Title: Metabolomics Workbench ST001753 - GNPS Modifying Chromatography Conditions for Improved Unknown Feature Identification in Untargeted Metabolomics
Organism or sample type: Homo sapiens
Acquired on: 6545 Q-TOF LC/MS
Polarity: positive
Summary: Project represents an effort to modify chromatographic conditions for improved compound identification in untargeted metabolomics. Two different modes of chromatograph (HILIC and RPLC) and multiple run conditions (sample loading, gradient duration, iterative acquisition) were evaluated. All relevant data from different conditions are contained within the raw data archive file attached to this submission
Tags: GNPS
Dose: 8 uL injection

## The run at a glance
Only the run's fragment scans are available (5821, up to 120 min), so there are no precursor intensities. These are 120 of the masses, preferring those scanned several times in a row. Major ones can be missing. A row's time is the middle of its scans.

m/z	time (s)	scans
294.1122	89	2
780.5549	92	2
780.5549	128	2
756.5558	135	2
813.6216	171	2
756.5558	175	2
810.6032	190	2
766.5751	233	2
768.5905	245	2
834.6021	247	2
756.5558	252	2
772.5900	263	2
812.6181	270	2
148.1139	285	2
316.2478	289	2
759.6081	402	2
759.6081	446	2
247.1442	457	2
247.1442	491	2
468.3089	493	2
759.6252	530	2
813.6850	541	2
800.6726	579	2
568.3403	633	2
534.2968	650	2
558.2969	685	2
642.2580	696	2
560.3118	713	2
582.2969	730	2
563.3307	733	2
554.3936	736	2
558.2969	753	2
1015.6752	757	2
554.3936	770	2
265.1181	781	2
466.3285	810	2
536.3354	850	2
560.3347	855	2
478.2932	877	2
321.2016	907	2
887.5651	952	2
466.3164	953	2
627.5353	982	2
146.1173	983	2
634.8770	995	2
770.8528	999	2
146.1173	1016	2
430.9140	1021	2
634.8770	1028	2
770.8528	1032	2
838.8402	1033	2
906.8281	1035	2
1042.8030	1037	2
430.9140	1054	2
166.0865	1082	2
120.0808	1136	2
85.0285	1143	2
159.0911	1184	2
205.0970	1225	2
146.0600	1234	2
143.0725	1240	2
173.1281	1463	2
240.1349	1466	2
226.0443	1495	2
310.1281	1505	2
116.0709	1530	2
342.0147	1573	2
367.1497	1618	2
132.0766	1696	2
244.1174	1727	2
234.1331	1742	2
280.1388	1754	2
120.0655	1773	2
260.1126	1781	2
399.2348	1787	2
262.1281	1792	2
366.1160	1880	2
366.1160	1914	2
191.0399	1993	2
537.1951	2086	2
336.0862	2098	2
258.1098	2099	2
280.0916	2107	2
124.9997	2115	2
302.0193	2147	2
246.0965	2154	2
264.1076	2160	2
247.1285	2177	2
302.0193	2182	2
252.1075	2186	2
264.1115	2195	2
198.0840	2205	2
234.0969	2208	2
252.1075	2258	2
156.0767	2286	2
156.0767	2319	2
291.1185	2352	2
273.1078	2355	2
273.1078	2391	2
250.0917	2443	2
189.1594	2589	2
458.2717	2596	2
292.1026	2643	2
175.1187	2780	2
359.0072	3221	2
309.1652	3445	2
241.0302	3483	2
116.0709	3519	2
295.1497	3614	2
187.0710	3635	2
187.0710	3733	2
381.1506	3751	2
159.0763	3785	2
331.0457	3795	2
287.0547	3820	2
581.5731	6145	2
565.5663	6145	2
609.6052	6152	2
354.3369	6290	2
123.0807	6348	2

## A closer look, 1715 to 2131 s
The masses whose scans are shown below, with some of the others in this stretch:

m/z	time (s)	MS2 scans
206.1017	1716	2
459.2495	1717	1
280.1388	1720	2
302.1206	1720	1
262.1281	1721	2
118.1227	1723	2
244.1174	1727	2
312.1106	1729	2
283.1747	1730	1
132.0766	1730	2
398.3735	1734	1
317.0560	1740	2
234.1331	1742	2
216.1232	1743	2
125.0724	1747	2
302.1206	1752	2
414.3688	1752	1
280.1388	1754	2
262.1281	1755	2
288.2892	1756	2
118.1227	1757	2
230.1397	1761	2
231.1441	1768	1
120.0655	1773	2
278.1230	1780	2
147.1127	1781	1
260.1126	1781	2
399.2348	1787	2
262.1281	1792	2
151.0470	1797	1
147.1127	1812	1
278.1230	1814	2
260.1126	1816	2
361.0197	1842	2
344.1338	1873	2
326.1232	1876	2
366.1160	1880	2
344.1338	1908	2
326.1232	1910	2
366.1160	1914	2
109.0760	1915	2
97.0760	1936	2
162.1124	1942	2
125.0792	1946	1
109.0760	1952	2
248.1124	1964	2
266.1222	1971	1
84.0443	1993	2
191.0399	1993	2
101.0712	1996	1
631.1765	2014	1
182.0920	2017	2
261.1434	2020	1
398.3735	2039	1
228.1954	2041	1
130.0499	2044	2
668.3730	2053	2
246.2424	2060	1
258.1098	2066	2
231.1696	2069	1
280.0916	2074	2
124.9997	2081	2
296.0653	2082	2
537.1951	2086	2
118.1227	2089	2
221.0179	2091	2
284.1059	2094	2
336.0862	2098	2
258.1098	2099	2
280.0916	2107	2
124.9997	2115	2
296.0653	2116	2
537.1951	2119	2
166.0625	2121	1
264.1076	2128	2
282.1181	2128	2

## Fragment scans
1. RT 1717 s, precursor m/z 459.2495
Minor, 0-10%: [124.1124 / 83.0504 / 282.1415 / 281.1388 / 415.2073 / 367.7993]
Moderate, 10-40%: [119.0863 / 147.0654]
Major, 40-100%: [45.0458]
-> Small ions: 124.1124 C8H14N+, 119.0863 C9H11+.

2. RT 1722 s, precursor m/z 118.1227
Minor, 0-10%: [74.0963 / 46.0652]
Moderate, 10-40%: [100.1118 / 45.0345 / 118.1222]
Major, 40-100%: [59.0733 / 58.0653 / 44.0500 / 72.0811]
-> [M+H]+ of C6H15NO, probably N,N-Diethylethanolamine, CCN(CC)CCO. Class: Organonitrogen compounds.
Ranked candidates for C6H15NO [M+H]+: 80% N,N-Diethylethanolamine, CCN(CC)CCO | 20% none of these
Peak assignments: 44.0500 = C2H6N+ | 45.0345 = C2H5O+ | 46.0652 = C2H8N+ | 58.0653 = C3H8N+ | 72.0811 = C4H10N+ | 74.0963 = C4H12N+ | 100.1118 = C6H14N+ | 118.1222 = precursor

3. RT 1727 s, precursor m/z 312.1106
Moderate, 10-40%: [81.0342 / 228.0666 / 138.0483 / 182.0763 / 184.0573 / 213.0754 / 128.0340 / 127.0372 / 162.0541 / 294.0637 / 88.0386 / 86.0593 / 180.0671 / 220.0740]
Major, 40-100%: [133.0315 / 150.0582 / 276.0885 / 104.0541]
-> Ion formula probably C11H22NO7S+.
Ranked candidates for C11H21NO7S [M+H]+: 12% CSCCC(NC1(CO)OC(CO)C(O)C1O)C(=O)O | 88% none of these
Peak assignments: 81.0342 = C5H5O+ | 86.0593 = C4H8NO+ | 88.0386 = C3H6NO2+ | 128.0340 = C5H6NO3+ | 133.0315 = C5H9O2S+ | 150.0582 = C5H12NO2S+ | 162.0541 = C9H8NO2+ | 182.0763 = C10H14OS+• | 213.0754 = C10H13O5+ | 276.0885 = C11H18NO5S+

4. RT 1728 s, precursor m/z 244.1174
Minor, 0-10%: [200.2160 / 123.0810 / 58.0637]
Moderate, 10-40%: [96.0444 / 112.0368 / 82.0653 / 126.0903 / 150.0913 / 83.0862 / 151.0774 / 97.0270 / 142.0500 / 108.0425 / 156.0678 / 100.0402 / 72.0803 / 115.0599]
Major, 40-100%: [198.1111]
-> C11H18NO5+; most likely C11H17NO5 as [M+H]+. No structure assigned. This scan alone may not settle the call.
Peak assignments: 72.0803 = C4H10N+ | 82.0653 = C5H8N+ | 83.0862 = C6H11+ | 96.0444 = C5H6NO+ | 100.0402 = C4H6NO2+ | 123.0810 = C8H11O+ | 126.0903 = C7H12NO+ | 142.0500 = C6H8NO3+ | 150.0913 = C9H12NO+ | 198.1111 = C10H16NO3+

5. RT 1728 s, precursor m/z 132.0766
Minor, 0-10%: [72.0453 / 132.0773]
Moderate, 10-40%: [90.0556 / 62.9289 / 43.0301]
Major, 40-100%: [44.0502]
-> [M+H]+ of C4H9N3O2, probably Creatine, CN(CC(=O)O)C(=N)N. Class: Carboxylic acids and derivatives.
Ranked candidates for C4H9N3O2 [M+H]+: 88% Creatine, CN(CC(=O)O)C(=N)N | 12% none of these
Peak assignments: 44.0502 = C2H6N+ | 72.0453 = C3H6NO+ | 90.0556 = C3H8NO2+ | 132.0773 = precursor

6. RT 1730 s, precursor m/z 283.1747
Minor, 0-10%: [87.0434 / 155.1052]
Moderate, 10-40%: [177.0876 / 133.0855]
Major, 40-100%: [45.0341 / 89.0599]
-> [M+H]+ of C12H26O7; best candidate, uncertain: Hexaethylene glycol, OCCOCCOCCOCCOCCOCCO.
Ranked candidates for C12H26O7 [M+H]+: 69% Hexaethylene glycol, OCCOCCOCCOCCOCCOCCO | 31% none of these
Peak assignments: 45.0341 = C2H5O+ | 87.0434 = C4H7O2+ | 89.0599 = C4H9O2+ | 133.0855 = C6H13O3+

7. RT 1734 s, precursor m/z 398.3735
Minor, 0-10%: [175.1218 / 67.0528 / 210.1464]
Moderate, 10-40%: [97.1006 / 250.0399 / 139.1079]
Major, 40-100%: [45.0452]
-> Small ions: 97.1006 C7H13+. Ranked ion formulas (unconfirmed): C23H48N3O2+, score 0.10.

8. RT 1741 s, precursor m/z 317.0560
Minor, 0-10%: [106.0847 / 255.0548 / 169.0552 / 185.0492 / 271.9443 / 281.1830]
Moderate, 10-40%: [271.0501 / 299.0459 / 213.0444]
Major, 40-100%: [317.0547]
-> Losses from the precursor: H2O to 299.0459, CH2O2 to 271.0501. Ranked ion formulas (unconfirmed): C10H13N4O6S+, score 0.24.

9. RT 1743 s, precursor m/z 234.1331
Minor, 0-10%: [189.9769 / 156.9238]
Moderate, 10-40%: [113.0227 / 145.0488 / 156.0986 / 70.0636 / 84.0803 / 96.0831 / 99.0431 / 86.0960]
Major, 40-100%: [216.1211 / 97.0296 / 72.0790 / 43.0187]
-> Composition C10H20NO5+; not identified further. This scan alone may not settle the call.

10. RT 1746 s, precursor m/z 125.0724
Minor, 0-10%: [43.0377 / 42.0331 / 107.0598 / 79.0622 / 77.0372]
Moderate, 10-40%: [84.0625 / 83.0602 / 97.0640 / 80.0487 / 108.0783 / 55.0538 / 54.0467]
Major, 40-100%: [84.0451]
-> Small ions: 84.0451 C4H6NO+, 83.0602 C4H7N2+, 55.0538 C4H7+. Commonly read as 84.0451 (glutamate or glutamine fragment), though other structures fit.

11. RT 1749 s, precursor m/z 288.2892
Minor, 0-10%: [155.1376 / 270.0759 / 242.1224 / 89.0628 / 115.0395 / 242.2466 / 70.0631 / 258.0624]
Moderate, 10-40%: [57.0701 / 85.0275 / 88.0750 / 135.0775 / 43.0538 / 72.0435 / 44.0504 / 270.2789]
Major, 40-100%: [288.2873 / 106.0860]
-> Ion formula probably C17H38NO2+.
Ranked candidates for C17H34O2 [M+NH4]+: 8% Methyl hexadecanoate, CCCCCCCCCCCCCCCC(=O)OC | 5% FA 17:0, CCCCCCCCCCCCCCCCC(=O)O | 87% none of these
Peak assignments: 43.0538 = C3H7+ | 44.0504 = C2H6N+ | 57.0701 = C4H9+ | 72.0435 = C3H6NO+ | 88.0750 = C4H10NO+ | 106.0860 = C4H12NO2+ | 242.2466 = C15H32NO+ | 270.2789 = C17H36NO+ | 288.2873 = precursor

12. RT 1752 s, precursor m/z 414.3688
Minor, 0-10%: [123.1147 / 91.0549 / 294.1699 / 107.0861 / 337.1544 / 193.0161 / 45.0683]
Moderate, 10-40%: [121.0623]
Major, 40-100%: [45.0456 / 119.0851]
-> Small ions: 119.0851 C9H11+, 107.0861 C8H11+, 91.0549 C7H7+. Ranked ion formulas (unconfirmed): C23H48N3O3+, score 0.40.

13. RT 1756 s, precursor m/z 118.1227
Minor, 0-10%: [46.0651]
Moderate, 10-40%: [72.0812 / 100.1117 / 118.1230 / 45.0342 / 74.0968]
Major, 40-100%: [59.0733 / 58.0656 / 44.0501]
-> [M+H]+ of C6H15NO, probably N,N-Diethylethanolamine, CCN(CC)CCO. Class: Organonitrogen compounds.
Ranked candidates for C6H15NO [M+H]+: 80% N,N-Diethylethanolamine, CCN(CC)CCO | 20% none of these
Peak assignments: 44.0501 = C2H6N+ | 45.0342 = C2H5O+ | 46.0651 = C2H8N+ | 58.0656 = C3H8N+ | 72.0812 = C4H10N+ | 74.0968 = C4H12N+ | 100.1117 = C6H14N+ | 118.1230 = precursor

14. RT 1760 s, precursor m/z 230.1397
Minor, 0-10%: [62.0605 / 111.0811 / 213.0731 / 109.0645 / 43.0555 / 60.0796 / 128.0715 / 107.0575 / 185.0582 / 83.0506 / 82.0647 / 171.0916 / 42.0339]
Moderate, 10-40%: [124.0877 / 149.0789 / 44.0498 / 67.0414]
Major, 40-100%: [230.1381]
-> Composition C12H16N5+; not identified further. Class: Diazines. This scan alone may not settle the call.
Peak assignments: 42.0339 = C2H4N+ | 44.0498 = C2H6N+ | 60.0796 = C3H10N+ | 82.0647 = C5H8N+ | 124.0877 = C6H10N3+ | 171.0916 = C11H11N2+ | 230.1381 = precursor

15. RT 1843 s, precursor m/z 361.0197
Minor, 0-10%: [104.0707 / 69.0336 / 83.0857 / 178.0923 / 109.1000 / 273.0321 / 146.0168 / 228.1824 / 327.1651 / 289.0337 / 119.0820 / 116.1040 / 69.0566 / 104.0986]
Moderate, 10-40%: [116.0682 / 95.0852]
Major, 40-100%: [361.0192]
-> Small ions: 104.0707 C4H10NO2+, 95.0852 C7H11+, 83.0857 C6H11+.

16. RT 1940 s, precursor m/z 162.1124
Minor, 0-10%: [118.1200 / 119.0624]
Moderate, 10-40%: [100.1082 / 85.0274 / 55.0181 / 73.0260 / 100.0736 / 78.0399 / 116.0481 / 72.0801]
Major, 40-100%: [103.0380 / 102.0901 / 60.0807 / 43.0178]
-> Composition C7H16NO3+; not identified further. Class: Organonitrogen compounds. This scan alone may not settle the call.
Peak assignments: 43.0178 = C2H3O+ | 55.0181 = C3H3O+ | 60.0807 = C3H10N+ | 72.0801 = C4H10N+ | 85.0274 = C4H5O2+ | 103.0380 = C4H7O3+

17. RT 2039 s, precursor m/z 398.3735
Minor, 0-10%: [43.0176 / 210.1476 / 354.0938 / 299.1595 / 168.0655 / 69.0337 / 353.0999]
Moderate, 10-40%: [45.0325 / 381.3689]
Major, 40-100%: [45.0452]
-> Small ions: 69.0337 C4H5O+, 45.0325 C2H5O+, 43.0176 C2H3O+. Ranked ion formulas (unconfirmed): C23H48N3O2+, score 0.32.

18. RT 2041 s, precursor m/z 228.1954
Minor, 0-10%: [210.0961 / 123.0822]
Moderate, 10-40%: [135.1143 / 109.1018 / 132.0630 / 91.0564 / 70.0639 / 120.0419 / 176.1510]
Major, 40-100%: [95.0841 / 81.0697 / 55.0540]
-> Composition C13H26NO2+; not identified further.

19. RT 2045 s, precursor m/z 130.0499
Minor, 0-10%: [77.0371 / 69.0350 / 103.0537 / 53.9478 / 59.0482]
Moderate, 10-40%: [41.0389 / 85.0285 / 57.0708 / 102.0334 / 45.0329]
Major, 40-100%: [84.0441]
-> C5H8NO3+; most likely C5H7NO3 as [M+H]+. No structure assigned.
Ranked candidates: 5% glutamic acid, NC(CCC(=O)O)C(=O)O as [M+H-H2O]+ | 5% Pyroglutamic acid, O=C1CCC(C(=O)O)N1 as [M+H]+ | 3% 1-Pyrroline-4-hydroxy-2-carboxylate, O=C(O)C1=NCC(O)C1 as [M+H]+ | 87% none of these
Peak assignments: 41.0389 = C3H5+ | 45.0329 = C2H5O+ | 59.0482 = C3H7O+ | 84.0441 = C4H6NO+ | 85.0285 = C4H5O2+

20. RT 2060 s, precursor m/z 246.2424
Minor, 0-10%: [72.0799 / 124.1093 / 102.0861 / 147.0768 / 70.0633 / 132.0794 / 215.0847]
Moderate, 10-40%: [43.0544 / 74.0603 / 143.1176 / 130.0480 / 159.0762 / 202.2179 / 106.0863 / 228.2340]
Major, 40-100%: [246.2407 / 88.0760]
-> Composition C14H32NO2+; not identified further.
Peak assignments: 43.0544 = C3H7+ | 72.0799 = C4H10N+ | 74.0603 = C3H8NO+ | 88.0760 = C4H10NO+ | 106.0863 = C4H12NO2+ | 246.2407 = precursor

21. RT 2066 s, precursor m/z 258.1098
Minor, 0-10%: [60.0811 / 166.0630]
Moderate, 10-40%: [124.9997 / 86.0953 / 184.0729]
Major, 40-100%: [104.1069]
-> C8H20NO6P, seen as [M+H]+. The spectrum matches Glycero-3-phosphocholine, C[N+](C)(C)CCOP(=O)([O-])OCC(O)CO (MSI level 2).
Peak assignments: 60.0811 = C3H10N+ | 86.0953 = C5H12N+ | 104.1069 = C5H14NO+ | 124.9997 = C2H6O4P+ | 166.0630 = C5H13NO3P+ | 184.0729 = C5H15NO4P+

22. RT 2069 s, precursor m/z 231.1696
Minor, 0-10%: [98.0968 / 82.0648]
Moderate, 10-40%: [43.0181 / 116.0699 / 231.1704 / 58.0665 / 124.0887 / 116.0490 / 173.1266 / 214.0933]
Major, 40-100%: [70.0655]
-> Composition C11H23N2O3+; not identified further.
Peak assignments: 43.0181 = C2H3O+ | 70.0655 = C4H8N+ | 82.0648 = C5H8N+ | 98.0968 = C6H12N+ | 116.0490 = C8H6N+ | 116.0699 = C5H10NO2+ | 231.1704 = precursor

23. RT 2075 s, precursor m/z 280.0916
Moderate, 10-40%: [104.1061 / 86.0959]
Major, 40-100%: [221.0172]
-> Glycero-3-phosphocholine, C[N+](C)(C)CCOP(=O)([O-])OCC(O)CO; C8H20NO6P, [M+Na]+. No standard was run. Class: Glycerophospholipids.
Ranked candidates for C8H20NO6P [M+Na]+: 98% Glycero-3-phosphocholine, C[N+](C)(C)CCOP(=O)([O-])OCC(O)CO | 2% none of these
Peak assignments: 86.0959 = C5H12N+ | 104.1061 = C5H14NO+ choline | 221.0172 = C5H11NaO6P+

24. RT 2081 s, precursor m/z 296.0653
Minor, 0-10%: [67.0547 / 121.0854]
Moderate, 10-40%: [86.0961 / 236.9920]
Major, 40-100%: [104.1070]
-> Glycero-3-phosphocholine, C[N+](C)(C)CCOP(=O)([O-])OCC(O)CO; C8H20NO6P, [M+K]+. No standard was run. Class: Glycerophospholipids.
Ranked candidates for C8H20NO6P [M+K]+: 94% Glycero-3-phosphocholine, C[N+](C)(C)CCOP(=O)([O-])OCC(O)CO | 6% none of these
Peak assignments: 67.0547 = C5H7+ | 86.0961 = C5H12N+ | 104.1070 = C5H14NO+ choline | 121.0854 = C5H13O3+ | 236.9920 = C5H11KO6P+

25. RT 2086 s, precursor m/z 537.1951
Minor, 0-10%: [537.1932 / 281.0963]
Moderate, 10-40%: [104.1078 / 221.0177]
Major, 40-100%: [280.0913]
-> Elutes with scan 24, and together they fit one molecule, C8H20NO6P, as [M+K]+ there and [2M+Na]+ here. The ion is then C16H40N2NaO12P2+.
Peak assignments: 104.1078 = C5H14NO+ | 280.0913 = C8H20NNaO6P+ | 537.1932 = precursor

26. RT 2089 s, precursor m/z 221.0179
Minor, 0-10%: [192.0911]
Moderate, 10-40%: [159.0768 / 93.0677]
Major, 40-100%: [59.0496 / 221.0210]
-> Ion formula probably C8H14BrO2+. This scan alone may not settle the call.
Ranked candidates for C8H13BrO2 [M+H]+: 23% ethyl 1-bromocyclopentane-1-carboxylate, CCOC(=O)C1(Br)CCCC1 | 77% none of these
Peak assignments: 59.0496 = C3H7O+

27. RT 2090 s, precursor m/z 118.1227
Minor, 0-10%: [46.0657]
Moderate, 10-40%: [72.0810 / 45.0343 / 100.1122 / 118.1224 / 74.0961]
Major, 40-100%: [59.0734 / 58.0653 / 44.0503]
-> [M+H]+ of C6H15NO, probably N,N-Diethylethanolamine, CCN(CC)CCO. Class: Organonitrogen compounds.
Ranked candidates for C6H15NO [M+H]+: 80% N,N-Diethylethanolamine, CCN(CC)CCO | 20% none of these
Peak assignments: 44.0503 = C2H6N+ | 45.0343 = C2H5O+ | 46.0657 = C2H8N+ | 58.0653 = C3H8N+ | 72.0810 = C4H10N+ | 74.0961 = C4H12N+ | 100.1122 = C6H14N+ | 118.1224 = precursor

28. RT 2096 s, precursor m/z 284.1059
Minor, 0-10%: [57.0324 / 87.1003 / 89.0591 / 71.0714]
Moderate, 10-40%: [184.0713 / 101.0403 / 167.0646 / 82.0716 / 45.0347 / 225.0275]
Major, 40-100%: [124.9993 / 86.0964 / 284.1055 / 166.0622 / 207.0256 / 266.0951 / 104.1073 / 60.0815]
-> Losses from the precursor: H2O to 266.0951. Ranked ion formulas (unconfirmed): C13H19NO4P+, score 0.75. If right, neutral C13H18NO4P, [M+H]+. If C13H19NO4P+: assigned product ions: 266.0951 C13H17NO3P+, 166.0622 C5H13NO3P+, 124.9993 C2H6O4P+, 104.1073 C5H14NO+, 86.0964 C5H12N+, 60.0815 C3H10N+, 57.0324 C3H5O+.

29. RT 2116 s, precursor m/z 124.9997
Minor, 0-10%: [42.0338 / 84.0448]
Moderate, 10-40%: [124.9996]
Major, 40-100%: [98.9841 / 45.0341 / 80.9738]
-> Composition C2H6O4P+; not identified further. May be an in-source fragment.
Peak assignments: 45.0341 = C2H5O+ | 80.9738 = H2O3P+ | 98.9841 = H4O4P+ | 124.9996 = precursor

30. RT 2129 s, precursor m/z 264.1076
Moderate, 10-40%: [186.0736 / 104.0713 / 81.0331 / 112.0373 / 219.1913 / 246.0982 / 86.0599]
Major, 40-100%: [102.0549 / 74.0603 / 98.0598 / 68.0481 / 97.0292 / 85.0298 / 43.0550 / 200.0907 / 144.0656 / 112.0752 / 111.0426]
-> Ion formula probably C10H18NO7+.
Peak assignments: 43.0550 = C3H7+ | 74.0603 = C3H8NO+ | 81.0331 = C5H5O+ | 86.0599 = C4H8NO+ | 97.0292 = C5H5O2+ | 98.0598 = C5H8NO+ | 102.0549 = C4H8NO2+ | 104.0713 = C4H10NO2+ | 112.0752 = C6H10NO+ | 144.0656 = C6H10NO3+ | 200.0907 = C9H14NO4+ | 246.0982 = C10H16NO6+

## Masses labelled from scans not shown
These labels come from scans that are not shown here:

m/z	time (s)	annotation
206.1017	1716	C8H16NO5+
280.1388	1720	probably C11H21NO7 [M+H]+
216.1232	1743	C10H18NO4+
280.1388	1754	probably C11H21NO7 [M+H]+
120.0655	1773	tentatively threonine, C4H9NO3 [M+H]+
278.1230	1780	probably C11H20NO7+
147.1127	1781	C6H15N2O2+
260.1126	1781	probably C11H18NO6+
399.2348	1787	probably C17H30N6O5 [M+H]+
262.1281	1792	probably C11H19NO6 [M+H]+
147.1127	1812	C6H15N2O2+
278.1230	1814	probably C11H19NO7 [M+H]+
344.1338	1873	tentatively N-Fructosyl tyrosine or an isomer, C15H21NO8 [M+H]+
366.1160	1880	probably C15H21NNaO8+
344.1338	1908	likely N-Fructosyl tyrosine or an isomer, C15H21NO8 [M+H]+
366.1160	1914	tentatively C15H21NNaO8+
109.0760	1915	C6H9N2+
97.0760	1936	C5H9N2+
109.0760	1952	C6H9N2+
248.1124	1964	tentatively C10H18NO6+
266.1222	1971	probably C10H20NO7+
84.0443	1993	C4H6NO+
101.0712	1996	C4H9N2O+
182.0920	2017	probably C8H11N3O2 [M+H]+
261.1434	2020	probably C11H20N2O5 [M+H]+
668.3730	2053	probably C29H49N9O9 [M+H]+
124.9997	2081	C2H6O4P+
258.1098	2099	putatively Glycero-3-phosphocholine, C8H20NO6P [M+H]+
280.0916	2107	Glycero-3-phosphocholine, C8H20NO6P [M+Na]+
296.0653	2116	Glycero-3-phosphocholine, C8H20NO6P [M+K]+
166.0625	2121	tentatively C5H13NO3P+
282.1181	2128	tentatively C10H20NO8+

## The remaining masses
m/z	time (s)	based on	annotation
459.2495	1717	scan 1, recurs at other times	no label (perhaps background, or a peak's tail)
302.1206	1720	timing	probably [M+Na]+ of the molecule that gives 280.1388 (C11H21NO7)
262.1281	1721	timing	probably [M+H-H2O]+ of the molecule that gives 280.1388 (C11H21NO7)
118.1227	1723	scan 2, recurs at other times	likely N,N-Diethylethanolamine, C6H15NO [M+H]+, usually a lab contaminant (perhaps background, or a peak's tail)
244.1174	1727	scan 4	probably C11H17NO5 [M+H]+
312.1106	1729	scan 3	tentatively C11H22NO7S+
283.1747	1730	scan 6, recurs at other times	tentatively Hexaethylene glycol, C12H26O7 [M+H]+, usually a lab contaminant (perhaps background, or a peak's tail)
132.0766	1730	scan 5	likely Creatine, C4H9N3O2 [M+H]+
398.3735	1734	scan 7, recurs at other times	no label (perhaps background, or a peak's tail)
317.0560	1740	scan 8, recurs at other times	no label (perhaps background, or a peak's tail)
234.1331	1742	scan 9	probably C10H20NO5+
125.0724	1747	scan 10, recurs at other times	no label (perhaps background, or a peak's tail)
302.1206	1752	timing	probably [M+Na]+ of the molecule that gives 280.1388 (C11H21NO7)
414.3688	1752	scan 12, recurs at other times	no label (perhaps background, or a peak's tail)
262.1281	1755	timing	probably [M+H-H2O]+ of the molecule that gives 280.1388 (C11H21NO7)
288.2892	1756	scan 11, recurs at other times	tentatively C17H38NO2+ (perhaps background, or a peak's tail)
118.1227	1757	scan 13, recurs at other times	likely N,N-Diethylethanolamine, C6H15NO [M+H]+, usually a lab contaminant (perhaps background, or a peak's tail)
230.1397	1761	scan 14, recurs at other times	probably C12H16N5+ (perhaps background, or a peak's tail)
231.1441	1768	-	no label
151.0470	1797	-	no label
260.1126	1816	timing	probably [M+H-H2O]+ of the molecule that gives 278.1230 (C11H19NO7)
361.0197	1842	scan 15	no label
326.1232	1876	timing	probably [M+H-H2O]+ of the molecule that gives 344.1338 (tentatively N-Fructosyl tyrosine or an isomer)
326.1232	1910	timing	probably [M+H-H2O]+ of the molecule that gives 344.1338 (likely N-Fructosyl tyrosine or an isomer)
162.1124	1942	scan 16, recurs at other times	probably C7H16NO3+ (perhaps background, or a peak's tail)
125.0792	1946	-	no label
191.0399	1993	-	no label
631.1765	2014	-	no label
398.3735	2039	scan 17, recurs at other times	no label (perhaps background, or a peak's tail)
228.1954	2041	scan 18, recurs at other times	probably C13H26NO2+ (perhaps background, or a peak's tail)
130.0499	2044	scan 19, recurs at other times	probably C5H7NO3 [M+H]+ (perhaps background, or a peak's tail)
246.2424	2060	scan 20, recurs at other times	C14H32NO2+ (perhaps background, or a peak's tail)
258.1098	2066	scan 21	putatively Glycero-3-phosphocholine, C8H20NO6P [M+H]+
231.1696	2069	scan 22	C11H23N2O3+
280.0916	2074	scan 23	Glycero-3-phosphocholine, C8H20NO6P [M+Na]+
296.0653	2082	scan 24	Glycero-3-phosphocholine, C8H20NO6P [M+K]+
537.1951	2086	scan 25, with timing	probably [2M+Na]+ of the molecule that gives 296.0653 (Glycero-3-phosphocholine)
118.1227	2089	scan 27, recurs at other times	likely N,N-Diethylethanolamine, C6H15NO [M+H]+, usually a lab contaminant (perhaps background, or a peak's tail)
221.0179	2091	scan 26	tentatively C8H14BrO2+
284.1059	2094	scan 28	no label
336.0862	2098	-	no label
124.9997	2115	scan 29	C2H6O4P+
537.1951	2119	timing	probably [2M+Na]+ of the molecule that gives 296.0653 (Glycero-3-phosphocholine)
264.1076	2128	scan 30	tentatively C10H18NO7+

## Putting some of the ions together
- At 1720 s, 3 masses probably come from one molecule, C11H21NO7: 280.1388 [M+H]+, 302.1206 [M+Na]+ and 262.1281 [M+H-H2O]+.
- At 1754 s, 3 masses probably come from one molecule, C11H21NO7: 280.1388 [M+H]+, 302.1206 [M+Na]+ and 262.1281 [M+H-H2O]+.
- At 1814 s, 2 masses probably come from one molecule, C11H19NO7: 278.1230 [M+H]+ and 260.1126 [M+H-H2O]+.
- At 1873 s, 2 masses probably come from one molecule, tentatively N-Fructosyl tyrosine or an isomer (C15H21NO8): 344.1338 [M+H]+ and 326.1232 [M+H-H2O]+.
- At 1908 s, 2 masses probably come from one molecule, likely N-Fructosyl tyrosine or an isomer (C15H21NO8): 344.1338 [M+H]+ and 326.1232 [M+H-H2O]+.
- At 2082 s, 2 masses probably come from one molecule, Glycero-3-phosphocholine (C8H20NO6P): 296.0653 [M+K]+ and 537.1951 [2M+Na]+.
- At 2116 s, 2 masses probably come from one molecule, Glycero-3-phosphocholine (C8H20NO6P): 296.0653 [M+K]+ and 537.1951 [2M+Na]+.